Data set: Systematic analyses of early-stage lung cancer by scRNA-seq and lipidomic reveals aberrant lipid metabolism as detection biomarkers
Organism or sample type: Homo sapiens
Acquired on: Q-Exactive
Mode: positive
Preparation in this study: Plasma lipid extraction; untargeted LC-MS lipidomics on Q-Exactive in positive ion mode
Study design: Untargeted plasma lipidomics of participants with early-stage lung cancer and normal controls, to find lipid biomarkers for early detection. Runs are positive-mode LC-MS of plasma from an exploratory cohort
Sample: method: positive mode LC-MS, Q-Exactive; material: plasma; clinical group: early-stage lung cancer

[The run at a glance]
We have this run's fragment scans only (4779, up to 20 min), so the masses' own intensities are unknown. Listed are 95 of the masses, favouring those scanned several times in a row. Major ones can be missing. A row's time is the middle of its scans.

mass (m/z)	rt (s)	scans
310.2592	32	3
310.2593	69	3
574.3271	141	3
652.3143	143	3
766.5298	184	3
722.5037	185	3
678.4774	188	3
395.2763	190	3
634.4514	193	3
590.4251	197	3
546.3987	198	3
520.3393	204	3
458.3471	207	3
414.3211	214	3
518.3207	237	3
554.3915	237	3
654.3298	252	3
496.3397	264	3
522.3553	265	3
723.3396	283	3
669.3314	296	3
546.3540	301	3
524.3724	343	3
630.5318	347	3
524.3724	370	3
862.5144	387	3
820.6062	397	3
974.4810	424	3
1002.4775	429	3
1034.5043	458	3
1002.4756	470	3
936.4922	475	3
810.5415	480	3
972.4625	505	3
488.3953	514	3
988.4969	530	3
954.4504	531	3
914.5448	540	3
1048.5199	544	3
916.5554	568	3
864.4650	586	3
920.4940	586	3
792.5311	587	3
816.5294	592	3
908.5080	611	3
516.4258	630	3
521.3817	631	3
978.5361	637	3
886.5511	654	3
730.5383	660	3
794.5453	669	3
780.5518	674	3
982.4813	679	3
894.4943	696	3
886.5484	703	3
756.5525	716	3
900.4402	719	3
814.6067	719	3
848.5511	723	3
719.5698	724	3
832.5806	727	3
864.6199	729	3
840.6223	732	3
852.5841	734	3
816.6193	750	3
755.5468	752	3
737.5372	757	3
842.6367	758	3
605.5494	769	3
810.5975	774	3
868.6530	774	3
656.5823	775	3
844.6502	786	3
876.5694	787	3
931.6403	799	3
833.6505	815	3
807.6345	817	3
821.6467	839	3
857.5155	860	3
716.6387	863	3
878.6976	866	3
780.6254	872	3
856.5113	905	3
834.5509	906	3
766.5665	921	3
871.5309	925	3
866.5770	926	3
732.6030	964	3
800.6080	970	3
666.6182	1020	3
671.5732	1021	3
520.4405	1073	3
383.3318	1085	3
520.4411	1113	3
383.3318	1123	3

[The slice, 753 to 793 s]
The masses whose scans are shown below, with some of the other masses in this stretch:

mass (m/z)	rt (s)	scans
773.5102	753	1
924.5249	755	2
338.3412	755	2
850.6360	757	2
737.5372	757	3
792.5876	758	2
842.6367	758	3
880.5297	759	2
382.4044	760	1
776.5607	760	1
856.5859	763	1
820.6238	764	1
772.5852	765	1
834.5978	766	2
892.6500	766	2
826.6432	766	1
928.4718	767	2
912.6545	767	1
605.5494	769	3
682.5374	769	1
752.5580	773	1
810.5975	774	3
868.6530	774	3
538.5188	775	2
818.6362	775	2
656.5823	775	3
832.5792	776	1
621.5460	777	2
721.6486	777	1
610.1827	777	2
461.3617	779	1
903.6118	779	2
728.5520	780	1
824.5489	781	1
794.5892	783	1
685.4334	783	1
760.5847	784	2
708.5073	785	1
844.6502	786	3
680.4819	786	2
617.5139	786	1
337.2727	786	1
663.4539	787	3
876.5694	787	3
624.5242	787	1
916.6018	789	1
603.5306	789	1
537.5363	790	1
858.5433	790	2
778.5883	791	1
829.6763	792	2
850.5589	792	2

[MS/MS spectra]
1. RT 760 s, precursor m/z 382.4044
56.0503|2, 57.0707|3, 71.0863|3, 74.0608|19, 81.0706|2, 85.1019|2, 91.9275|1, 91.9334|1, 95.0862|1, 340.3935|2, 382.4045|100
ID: Tentatively N-docosyl-N-methylacetamide, CCCCCCCCCCCCCCCCCCCCCCN(C)C(C)=O or a related isomer (C25H51NO, [M+H]+). (p = 0.69).
Peak assignments: 56.0503 C3H6N+; 57.0707 C4H9+; 71.0863 C5H11+; 74.0608 C3H8NO+; 81.0706 C6H9+; 85.1019 C6H13+; 95.0862 C7H11+; 340.3935 C23H50N+ loss of C2H2O; 382.4045 C25H52NO+ precursor

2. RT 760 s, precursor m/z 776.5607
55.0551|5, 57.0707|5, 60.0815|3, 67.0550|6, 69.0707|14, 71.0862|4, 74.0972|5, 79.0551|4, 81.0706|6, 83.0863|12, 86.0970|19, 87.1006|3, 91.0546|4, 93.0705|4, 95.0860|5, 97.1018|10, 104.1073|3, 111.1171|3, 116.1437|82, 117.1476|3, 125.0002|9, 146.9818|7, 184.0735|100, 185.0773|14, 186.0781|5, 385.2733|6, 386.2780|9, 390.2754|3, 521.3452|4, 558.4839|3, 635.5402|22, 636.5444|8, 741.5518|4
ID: Tentative composition C45H79NO7P+. (p = 0.85). Likely class: Glycerophospholipids. A better scan would help confirm this.
Peak assignments: 55.0551 C4H7+; 57.0707 C4H9+; 67.0550 C5H7+; 69.0707 C5H9+; 74.0972 C4H12N+; 79.0551 C6H7+; 81.0706 C6H9+; 83.0863 C6H11+; 86.0970 C5H12N+; 91.0546 C7H7+; 93.0705 C7H9+; 95.0860 C7H11+; 97.1018 C7H13+; 116.1437 C7H18N+; 125.0002 C2H6O4P+; 184.0735 C5H15NO4P+

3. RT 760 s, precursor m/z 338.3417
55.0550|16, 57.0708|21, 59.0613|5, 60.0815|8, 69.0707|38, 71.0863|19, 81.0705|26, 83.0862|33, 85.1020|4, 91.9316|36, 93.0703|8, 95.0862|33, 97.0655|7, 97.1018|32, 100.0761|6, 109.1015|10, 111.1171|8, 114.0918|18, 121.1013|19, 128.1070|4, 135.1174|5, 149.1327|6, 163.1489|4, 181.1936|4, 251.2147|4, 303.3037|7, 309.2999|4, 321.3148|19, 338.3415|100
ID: Probably FA 22:1 amide, C22H43NO, as [M+H]+. (p = 0.82).
Peak assignments: 55.0550 C4H7+; 57.0708 C4H9+; 60.0815 C3H10N+; 69.0707 C5H9+; 71.0863 C5H11+; 81.0705 C6H9+; 83.0862 C6H11+; 85.1020 C6H13+; 93.0703 C7H9+; 95.0862 C7H11+; 97.0655 C6H9O+; 97.1018 C7H13+; 100.0761 C5H10NO+; 109.1015 C8H13+; 111.1171 C8H15+; 114.0918 C6H12NO+; 121.1013 C9H13+; 128.1070 C7H14NO+; 135.1174 C10H15+; 149.1327 C11H17+; 163.1489 C12H19+; 303.3037 C22H39+ loss of H2O + NH3; 321.3148 C22H41O+ loss of NH3; 338.3415 C22H44NO+ precursor

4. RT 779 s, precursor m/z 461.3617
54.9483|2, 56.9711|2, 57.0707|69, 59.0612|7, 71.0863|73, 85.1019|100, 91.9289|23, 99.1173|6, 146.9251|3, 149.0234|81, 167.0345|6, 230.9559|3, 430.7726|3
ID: Tentatively CC(C)CCCCCCCCOC(=O)c1ccccc1C(=O)OCCCCCCCC(C)C or a related isomer (C29H48O4, [M+H]+). (p = 0.51).
Ranked candidates for C29H48O4 [M+H]+: 0.11 CC(C)CCCCCCCCOC(=O)c1ccccc1C(=O)OCCCCCCCC(C)C; 0.08 1-O-decyl 2-O-undecyl benzene-1,2-dicarboxylate, CCCCCCCCCCCOC(=O)c1ccccc1C(=O)OCCCCCCCCCC; 0.05 CC(C)CCCCCCCCCCOC(=O)c1ccccc1C(=O)OCCCCCC(C)C; 0.04 1-O-decyl 2-O-(9-methyldecyl) benzene-1,2-dicarboxylate, CCCCCCCCCCOC(=O)c1ccccc1C(=O)OCCCCCCCCC(C)C; 0.03 2-O-(8-methylnonyl) 1-O-undecyl benzene-1,2-dicarboxylate, CCCCCCCCCCCOC(=O)c1ccccc1C(=O)OCCCCCCCC(C)C; 0.69 not listed
Peak assignments: 57.0707 C4H9+; 71.0863 C5H11+; 85.1019 C6H13+; 99.1173 C7H15+; 149.0234 C8H5O3+; 167.0345 C8H7O4+

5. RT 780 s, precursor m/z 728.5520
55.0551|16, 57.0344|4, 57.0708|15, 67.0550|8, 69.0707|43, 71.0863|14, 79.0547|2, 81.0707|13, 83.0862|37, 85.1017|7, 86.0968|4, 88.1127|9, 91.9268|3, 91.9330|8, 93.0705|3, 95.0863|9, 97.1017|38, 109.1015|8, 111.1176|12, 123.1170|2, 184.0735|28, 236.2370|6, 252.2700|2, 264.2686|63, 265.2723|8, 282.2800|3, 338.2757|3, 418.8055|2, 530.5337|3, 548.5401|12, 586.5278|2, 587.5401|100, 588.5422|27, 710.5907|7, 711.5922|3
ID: Tentative composition C41H79NO7P+. (p = 0.78).
Peak assignments: 55.0551 C4H7+; 57.0708 C4H9+; 67.0550 C5H7+; 69.0707 C5H9+; 71.0863 C5H11+; 81.0707 C6H9+; 83.0862 C6H11+; 85.1017 C6H13+; 88.1127 C5H14N+; 95.0863 C7H11+; 97.1017 C7H13+; 109.1015 C8H13+; 111.1176 C8H15+; 184.0735 C5H15NO4P+; 236.2370 C16H30N+; 264.2686 C18H34N+; 548.5401 C36H70NO2+; 587.5401 C39H71O3+

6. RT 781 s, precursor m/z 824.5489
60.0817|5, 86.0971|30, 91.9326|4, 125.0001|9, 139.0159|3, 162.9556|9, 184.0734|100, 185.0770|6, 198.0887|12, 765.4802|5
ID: Low-mass fragments fit 86.0971 C5H12N+, 60.0817 C3H10N+. Formula: undetermined. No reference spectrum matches.

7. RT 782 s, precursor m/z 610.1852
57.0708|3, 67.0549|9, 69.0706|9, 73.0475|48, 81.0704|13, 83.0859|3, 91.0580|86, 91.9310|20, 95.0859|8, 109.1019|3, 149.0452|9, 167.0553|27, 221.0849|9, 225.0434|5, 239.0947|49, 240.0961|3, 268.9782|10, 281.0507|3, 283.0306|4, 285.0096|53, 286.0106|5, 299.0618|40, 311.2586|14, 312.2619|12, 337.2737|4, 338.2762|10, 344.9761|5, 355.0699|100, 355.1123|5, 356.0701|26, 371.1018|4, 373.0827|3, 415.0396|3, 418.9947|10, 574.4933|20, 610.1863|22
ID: Reads as siloxane background ion. (p = 0.95)

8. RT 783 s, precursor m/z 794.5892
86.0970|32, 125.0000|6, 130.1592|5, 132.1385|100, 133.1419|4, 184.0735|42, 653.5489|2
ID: Low-mass fragments fit 132.1385 C7H18NO+, 86.0970 C5H12N+. Formula: undetermined. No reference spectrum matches.

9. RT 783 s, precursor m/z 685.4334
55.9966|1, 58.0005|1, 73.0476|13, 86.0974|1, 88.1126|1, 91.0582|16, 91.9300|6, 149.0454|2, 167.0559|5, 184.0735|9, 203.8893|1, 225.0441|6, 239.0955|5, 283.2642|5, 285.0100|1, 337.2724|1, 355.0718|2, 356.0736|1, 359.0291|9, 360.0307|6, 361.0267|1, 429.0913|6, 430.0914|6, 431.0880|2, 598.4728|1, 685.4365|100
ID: Reads as siloxane background ion. (p = 0.95)

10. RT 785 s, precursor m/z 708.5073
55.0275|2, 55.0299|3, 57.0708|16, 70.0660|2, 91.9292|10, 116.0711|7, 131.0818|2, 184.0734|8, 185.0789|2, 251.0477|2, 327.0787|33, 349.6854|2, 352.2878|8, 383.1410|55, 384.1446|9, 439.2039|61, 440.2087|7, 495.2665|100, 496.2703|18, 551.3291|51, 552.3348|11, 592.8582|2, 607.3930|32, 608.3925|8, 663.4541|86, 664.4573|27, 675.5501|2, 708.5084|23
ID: Mass differences fit C2H7N to 663.4541. Low-mass fragments fit 116.0711 C5H10NO2+, 57.0708 C4H9+. Formula: undetermined. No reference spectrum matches.

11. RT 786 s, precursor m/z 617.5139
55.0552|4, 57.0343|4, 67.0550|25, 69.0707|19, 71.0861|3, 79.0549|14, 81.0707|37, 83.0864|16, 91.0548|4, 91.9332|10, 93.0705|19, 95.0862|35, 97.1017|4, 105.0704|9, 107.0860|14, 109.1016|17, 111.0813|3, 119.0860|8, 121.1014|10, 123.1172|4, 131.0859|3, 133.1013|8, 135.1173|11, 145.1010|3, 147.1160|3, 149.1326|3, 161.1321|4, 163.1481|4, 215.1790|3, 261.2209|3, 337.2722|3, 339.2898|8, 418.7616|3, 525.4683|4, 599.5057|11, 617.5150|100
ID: Tentative composition C39H69O5+. (p = 0.70).
Peak assignments: 55.0552 C4H7+; 57.0343 C3H5O+; 67.0550 C5H7+; 69.0707 C5H9+; 71.0861 C5H11+; 79.0549 C6H7+; 81.0707 C6H9+; 83.0864 C6H11+; 91.0548 C7H7+; 93.0705 C7H9+; 95.0862 C7H11+; 97.1017 C7H13+; 105.0704 C8H9+; 107.0860 C8H11+; 109.1016 C8H13+; 111.0813 C7H11O+; 119.0860 C9H11+; 121.1014 C9H13+; 123.1172 C9H15+; 131.0859 C10H11+; 133.1013 C10H13+; 135.1173 C10H15+; 145.1010 C11H13+; 149.1326 C11H17+; 161.1321 C12H17+; 163.1481 C12H19+; 215.1790 C16H23+; 261.2209 C18H29O+; 339.2898 C21H39O3+; 525.4683 C36H61O2+ loss of C3H8O3; 599.5057 C39H67O4+ loss of H2O; 617.5150 C39H69O5+ precursor

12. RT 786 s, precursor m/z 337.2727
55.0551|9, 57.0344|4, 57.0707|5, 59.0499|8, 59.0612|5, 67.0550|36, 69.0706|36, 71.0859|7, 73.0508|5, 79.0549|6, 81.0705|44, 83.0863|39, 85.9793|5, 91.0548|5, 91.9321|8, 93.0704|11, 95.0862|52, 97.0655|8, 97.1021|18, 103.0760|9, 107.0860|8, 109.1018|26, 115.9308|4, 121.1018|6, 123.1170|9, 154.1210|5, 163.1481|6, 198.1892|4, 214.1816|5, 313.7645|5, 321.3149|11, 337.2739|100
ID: Tentatively the lipid MG 18:2 (C21H38O4, [M+H-H2O]+). (p = 0.68).
Peak assignments: 55.0551 C4H7+; 57.0344 C3H5O+; 57.0707 C4H9+; 59.0499 C3H7O+; 67.0550 C5H7+; 69.0706 C5H9+; 71.0859 C5H11+; 79.0549 C6H7+; 81.0705 C6H9+; 83.0863 C6H11+; 91.0548 C7H7+; 93.0704 C7H9+; 95.0862 C7H11+; 97.0655 C6H9O+; 97.1021 C7H13+; 103.0760 C5H11O2+; 107.0860 C8H11+; 109.1018 C8H13+; 121.1018 C9H13+; 123.1170 C9H15+; 163.1481 C12H19+; 337.2739 C21H37O3+ precursor

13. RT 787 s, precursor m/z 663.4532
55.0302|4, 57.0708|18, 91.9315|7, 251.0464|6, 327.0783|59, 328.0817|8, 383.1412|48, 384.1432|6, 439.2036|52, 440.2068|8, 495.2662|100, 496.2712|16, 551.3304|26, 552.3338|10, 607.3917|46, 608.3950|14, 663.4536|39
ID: Neutral formula C42H63O4P ([M+H]+); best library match Tris(2,4-di-tert-butylphenyl)phosphate, SMILES CC(C)(C)c1ccc(OP(=O)(Oc2ccc(C(C)(C)C)cc2C(C)(C)C)Oc2ccc(C(C)(C)C)cc2C(C)(C)C)c(C(C)(C)C)c1.
Peak assignments: 327.0783 C18H16O4P+; 383.1412 C22H24O4P+; 439.2036 C26H32O4P+; 495.2662 C30H40O4P+; 551.3304 C34H48O4P+; 607.3917 C38H56O4P+ loss of C4H8; 663.4536 C42H64O4P+ precursor

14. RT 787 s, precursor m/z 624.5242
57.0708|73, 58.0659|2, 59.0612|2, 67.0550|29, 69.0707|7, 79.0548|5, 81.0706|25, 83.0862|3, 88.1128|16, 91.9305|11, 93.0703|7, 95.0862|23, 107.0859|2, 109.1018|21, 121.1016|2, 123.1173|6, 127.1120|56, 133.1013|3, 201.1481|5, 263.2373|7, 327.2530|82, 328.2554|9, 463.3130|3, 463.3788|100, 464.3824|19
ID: C37H70NO6+; most likely C37H66O6 as [M+NH4]+. No structure assigned. (p = 0.99). Likely class: Glycerolipids.
Peak assignments: 57.0708 C4H9+; 67.0550 C5H7+; 69.0707 C5H9+; 79.0548 C6H7+; 81.0706 C6H9+; 93.0703 C7H9+; 95.0862 C7H11+; 109.1018 C8H13+; 123.1173 C9H15+; 127.1120 C8H15O+; 201.1481 C11H21O3+; 263.2373 C18H31O+; 327.2530 C19H35O4+; 463.3788 C29H51O4+

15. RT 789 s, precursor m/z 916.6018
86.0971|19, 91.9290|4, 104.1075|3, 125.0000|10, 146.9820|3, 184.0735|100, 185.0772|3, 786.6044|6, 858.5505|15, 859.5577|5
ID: Tentative composition C52H87NO10P+. (p = 0.65).
Peak assignments: 86.0971 C5H12N+; 125.0000 C2H6O4P+; 184.0735 C5H15NO4P+; 858.5505 C49H79O10P+•; 859.5577 C49H80O10P+ loss of C3H7N

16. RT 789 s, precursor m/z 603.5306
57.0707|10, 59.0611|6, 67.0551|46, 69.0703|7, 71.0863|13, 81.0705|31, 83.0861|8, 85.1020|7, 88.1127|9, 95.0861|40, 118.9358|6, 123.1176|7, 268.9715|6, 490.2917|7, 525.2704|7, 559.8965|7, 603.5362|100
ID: Tentative composition C39H71O4+.
Peak assignments: 57.0707 C4H9+; 67.0551 C5H7+; 69.0703 C5H9+; 71.0863 C5H11+; 81.0705 C6H9+; 83.0861 C6H11+; 85.1020 C6H13+; 95.0861 C7H11+; 123.1176 C9H15+; 603.5362 C39H71O4+ precursor

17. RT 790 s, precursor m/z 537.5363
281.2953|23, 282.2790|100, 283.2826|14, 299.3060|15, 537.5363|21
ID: Tentatively N-[2-(hexadecanoylamino)ethyl]hexadecanamide, CCCCCCCCCCCCCCCC(=O)NCCNC(=O)CCCCCCCCCCCCCCC or a related isomer (C34H68N2O2, [M+H]+). (p = 0.68).
Peak assignments: 281.2953 C18H37N2+; 282.2790 C18H36NO+; 299.3060 C18H39N2O+; 537.5363 C34H69N2O2+ precursor

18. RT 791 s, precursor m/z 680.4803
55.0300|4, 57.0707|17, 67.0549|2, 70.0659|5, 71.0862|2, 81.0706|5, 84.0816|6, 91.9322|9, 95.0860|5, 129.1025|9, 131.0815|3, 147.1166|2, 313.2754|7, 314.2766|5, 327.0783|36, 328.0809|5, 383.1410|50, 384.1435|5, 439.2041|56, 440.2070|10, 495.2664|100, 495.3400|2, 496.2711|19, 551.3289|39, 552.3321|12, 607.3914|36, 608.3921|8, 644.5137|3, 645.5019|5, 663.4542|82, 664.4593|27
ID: Elutes with scan 13, and together they fit one molecule, C42H63O4P, as [M+H]+ there and [M+NH4]+ here. Likely Tris(2,4-di-tert-butylphenyl)phosphate, CC(C)(C)c1ccc(OP(=O)(Oc2ccc(C(C)(C)C)cc2C(C)(C)C)Oc2ccc(C(C)(C)C)cc2C(C)(C)C)c(C(C)(C)C)c1 (C42H63O4P, [M+NH4]+). (p = 0.84).
Ranked candidates for C42H63O4P [M+NH4]+: 0.84 Tris(2,4-di-tert-butylphenyl)phosphate, CC(C)(C)c1ccc(OP(=O)(Oc2ccc(C(C)(C)C)cc2C(C)(C)C)Oc2ccc(C(C)(C)C)cc2C(C)(C)C)c(C(C)(C)C)c1; 0.16 not listed
Peak assignments: 57.0707 C4H9+; 81.0706 C6H9+; 95.0860 C7H11+; 327.0783 C18H16O4P+; 383.1410 C22H24O4P+; 439.2041 C26H32O4P+; 495.2664 C30H40O4P+; 551.3289 C34H48O4P+; 607.3914 C38H56O4P+ loss of C4H11N; 663.4542 C42H64O4P+ loss of NH3

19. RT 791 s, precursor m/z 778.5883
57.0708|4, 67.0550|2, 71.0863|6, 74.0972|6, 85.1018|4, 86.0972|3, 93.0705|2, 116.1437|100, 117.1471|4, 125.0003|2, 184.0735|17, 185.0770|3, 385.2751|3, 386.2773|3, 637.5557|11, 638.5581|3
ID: Low-mass fragments fit 116.1437 C7H18N+, 74.0972 C4H12N+, 71.0863 C5H11+. Formula: undetermined. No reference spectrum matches.

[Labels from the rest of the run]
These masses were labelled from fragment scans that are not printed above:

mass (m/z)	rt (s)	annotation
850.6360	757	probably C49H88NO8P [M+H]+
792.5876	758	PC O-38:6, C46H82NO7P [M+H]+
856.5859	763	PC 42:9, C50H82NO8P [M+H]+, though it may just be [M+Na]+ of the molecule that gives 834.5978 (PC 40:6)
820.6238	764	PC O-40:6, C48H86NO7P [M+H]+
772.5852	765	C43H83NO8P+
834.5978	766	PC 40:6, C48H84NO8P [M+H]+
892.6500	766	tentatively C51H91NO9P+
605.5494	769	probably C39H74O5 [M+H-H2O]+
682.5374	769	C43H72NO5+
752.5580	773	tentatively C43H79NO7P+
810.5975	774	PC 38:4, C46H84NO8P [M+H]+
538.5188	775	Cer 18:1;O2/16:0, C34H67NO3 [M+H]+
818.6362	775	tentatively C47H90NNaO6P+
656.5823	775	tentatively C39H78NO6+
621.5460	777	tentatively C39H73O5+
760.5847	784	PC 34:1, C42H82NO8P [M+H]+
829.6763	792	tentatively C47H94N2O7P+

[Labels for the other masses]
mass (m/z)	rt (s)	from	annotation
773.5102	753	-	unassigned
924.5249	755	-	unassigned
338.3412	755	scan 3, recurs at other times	likely FA 22:1 amide, C22H43NO [M+H]+, usually a lab contaminant (perhaps background, or a peak's tail)
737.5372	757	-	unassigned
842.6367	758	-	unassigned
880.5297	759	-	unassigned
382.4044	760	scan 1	tentatively N-docosyl-N-methylacetamide or an isomer, C25H51NO [M+H]+
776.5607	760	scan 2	tentatively C45H79NO7P+
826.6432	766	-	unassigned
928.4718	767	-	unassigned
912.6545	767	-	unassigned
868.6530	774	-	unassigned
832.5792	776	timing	probably [M+Na]+ of the molecule that gives 810.5975 (PC 38:4)
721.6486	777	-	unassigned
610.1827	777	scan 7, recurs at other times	probably a siloxane background ion (perhaps background, or a peak's tail)
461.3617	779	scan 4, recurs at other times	tentatively CC(C)CCCCCCCCOC(=O)c1ccccc1C(=O)OCCCCCCCC(C)C or an isomer, C29H48O4 [M+H]+, usually a lab contaminant (perhaps background, or a peak's tail)
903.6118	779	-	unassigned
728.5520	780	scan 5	tentatively C41H79NO7P+
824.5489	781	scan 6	unassigned
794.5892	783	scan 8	unassigned
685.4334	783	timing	probably [M+Na]+ of the molecule that gives 663.4539 (putatively Tris(2,4-di-tert-butylphenyl)phosphate), usually a lab contaminant
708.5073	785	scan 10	unassigned
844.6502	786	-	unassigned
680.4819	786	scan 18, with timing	probably [M+NH4]+ of the molecule that gives 663.4539 (putatively Tris(2,4-di-tert-butylphenyl)phosphate), usually a lab contaminant
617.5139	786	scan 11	tentatively C39H69O5+
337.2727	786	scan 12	tentatively MG 18:2, C21H38O4 [M+H-H2O]+
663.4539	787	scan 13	putatively Tris(2,4-di-tert-butylphenyl)phosphate, C42H63O4P [M+H]+, usually a lab contaminant
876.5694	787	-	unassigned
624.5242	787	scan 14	probably C37H66O6 [M+NH4]+
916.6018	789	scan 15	tentatively C52H87NO10P+
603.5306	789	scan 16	tentatively C39H71O4+
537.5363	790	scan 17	tentatively N-[2-(hexadecanoylamino)ethyl]hexadecanamide or an isomer, C34H68N2O2 [M+H]+, usually a lab contaminant
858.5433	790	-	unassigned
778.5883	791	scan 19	unassigned
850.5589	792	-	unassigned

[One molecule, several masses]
- At 774 s, 2 masses probably come from one molecule, PC 38:4 (C46H84NO8P): 810.5975 [M+H]+ and 832.5792 [M+Na]+.
- At 787 s, 3 masses probably come from one molecule, putatively Tris(2,4-di-tert-butylphenyl)phosphate (C42H63O4P), usually a lab contaminant: 663.4539 [M+H]+, 685.4334 [M+Na]+ and 680.4819 [M+NH4]+.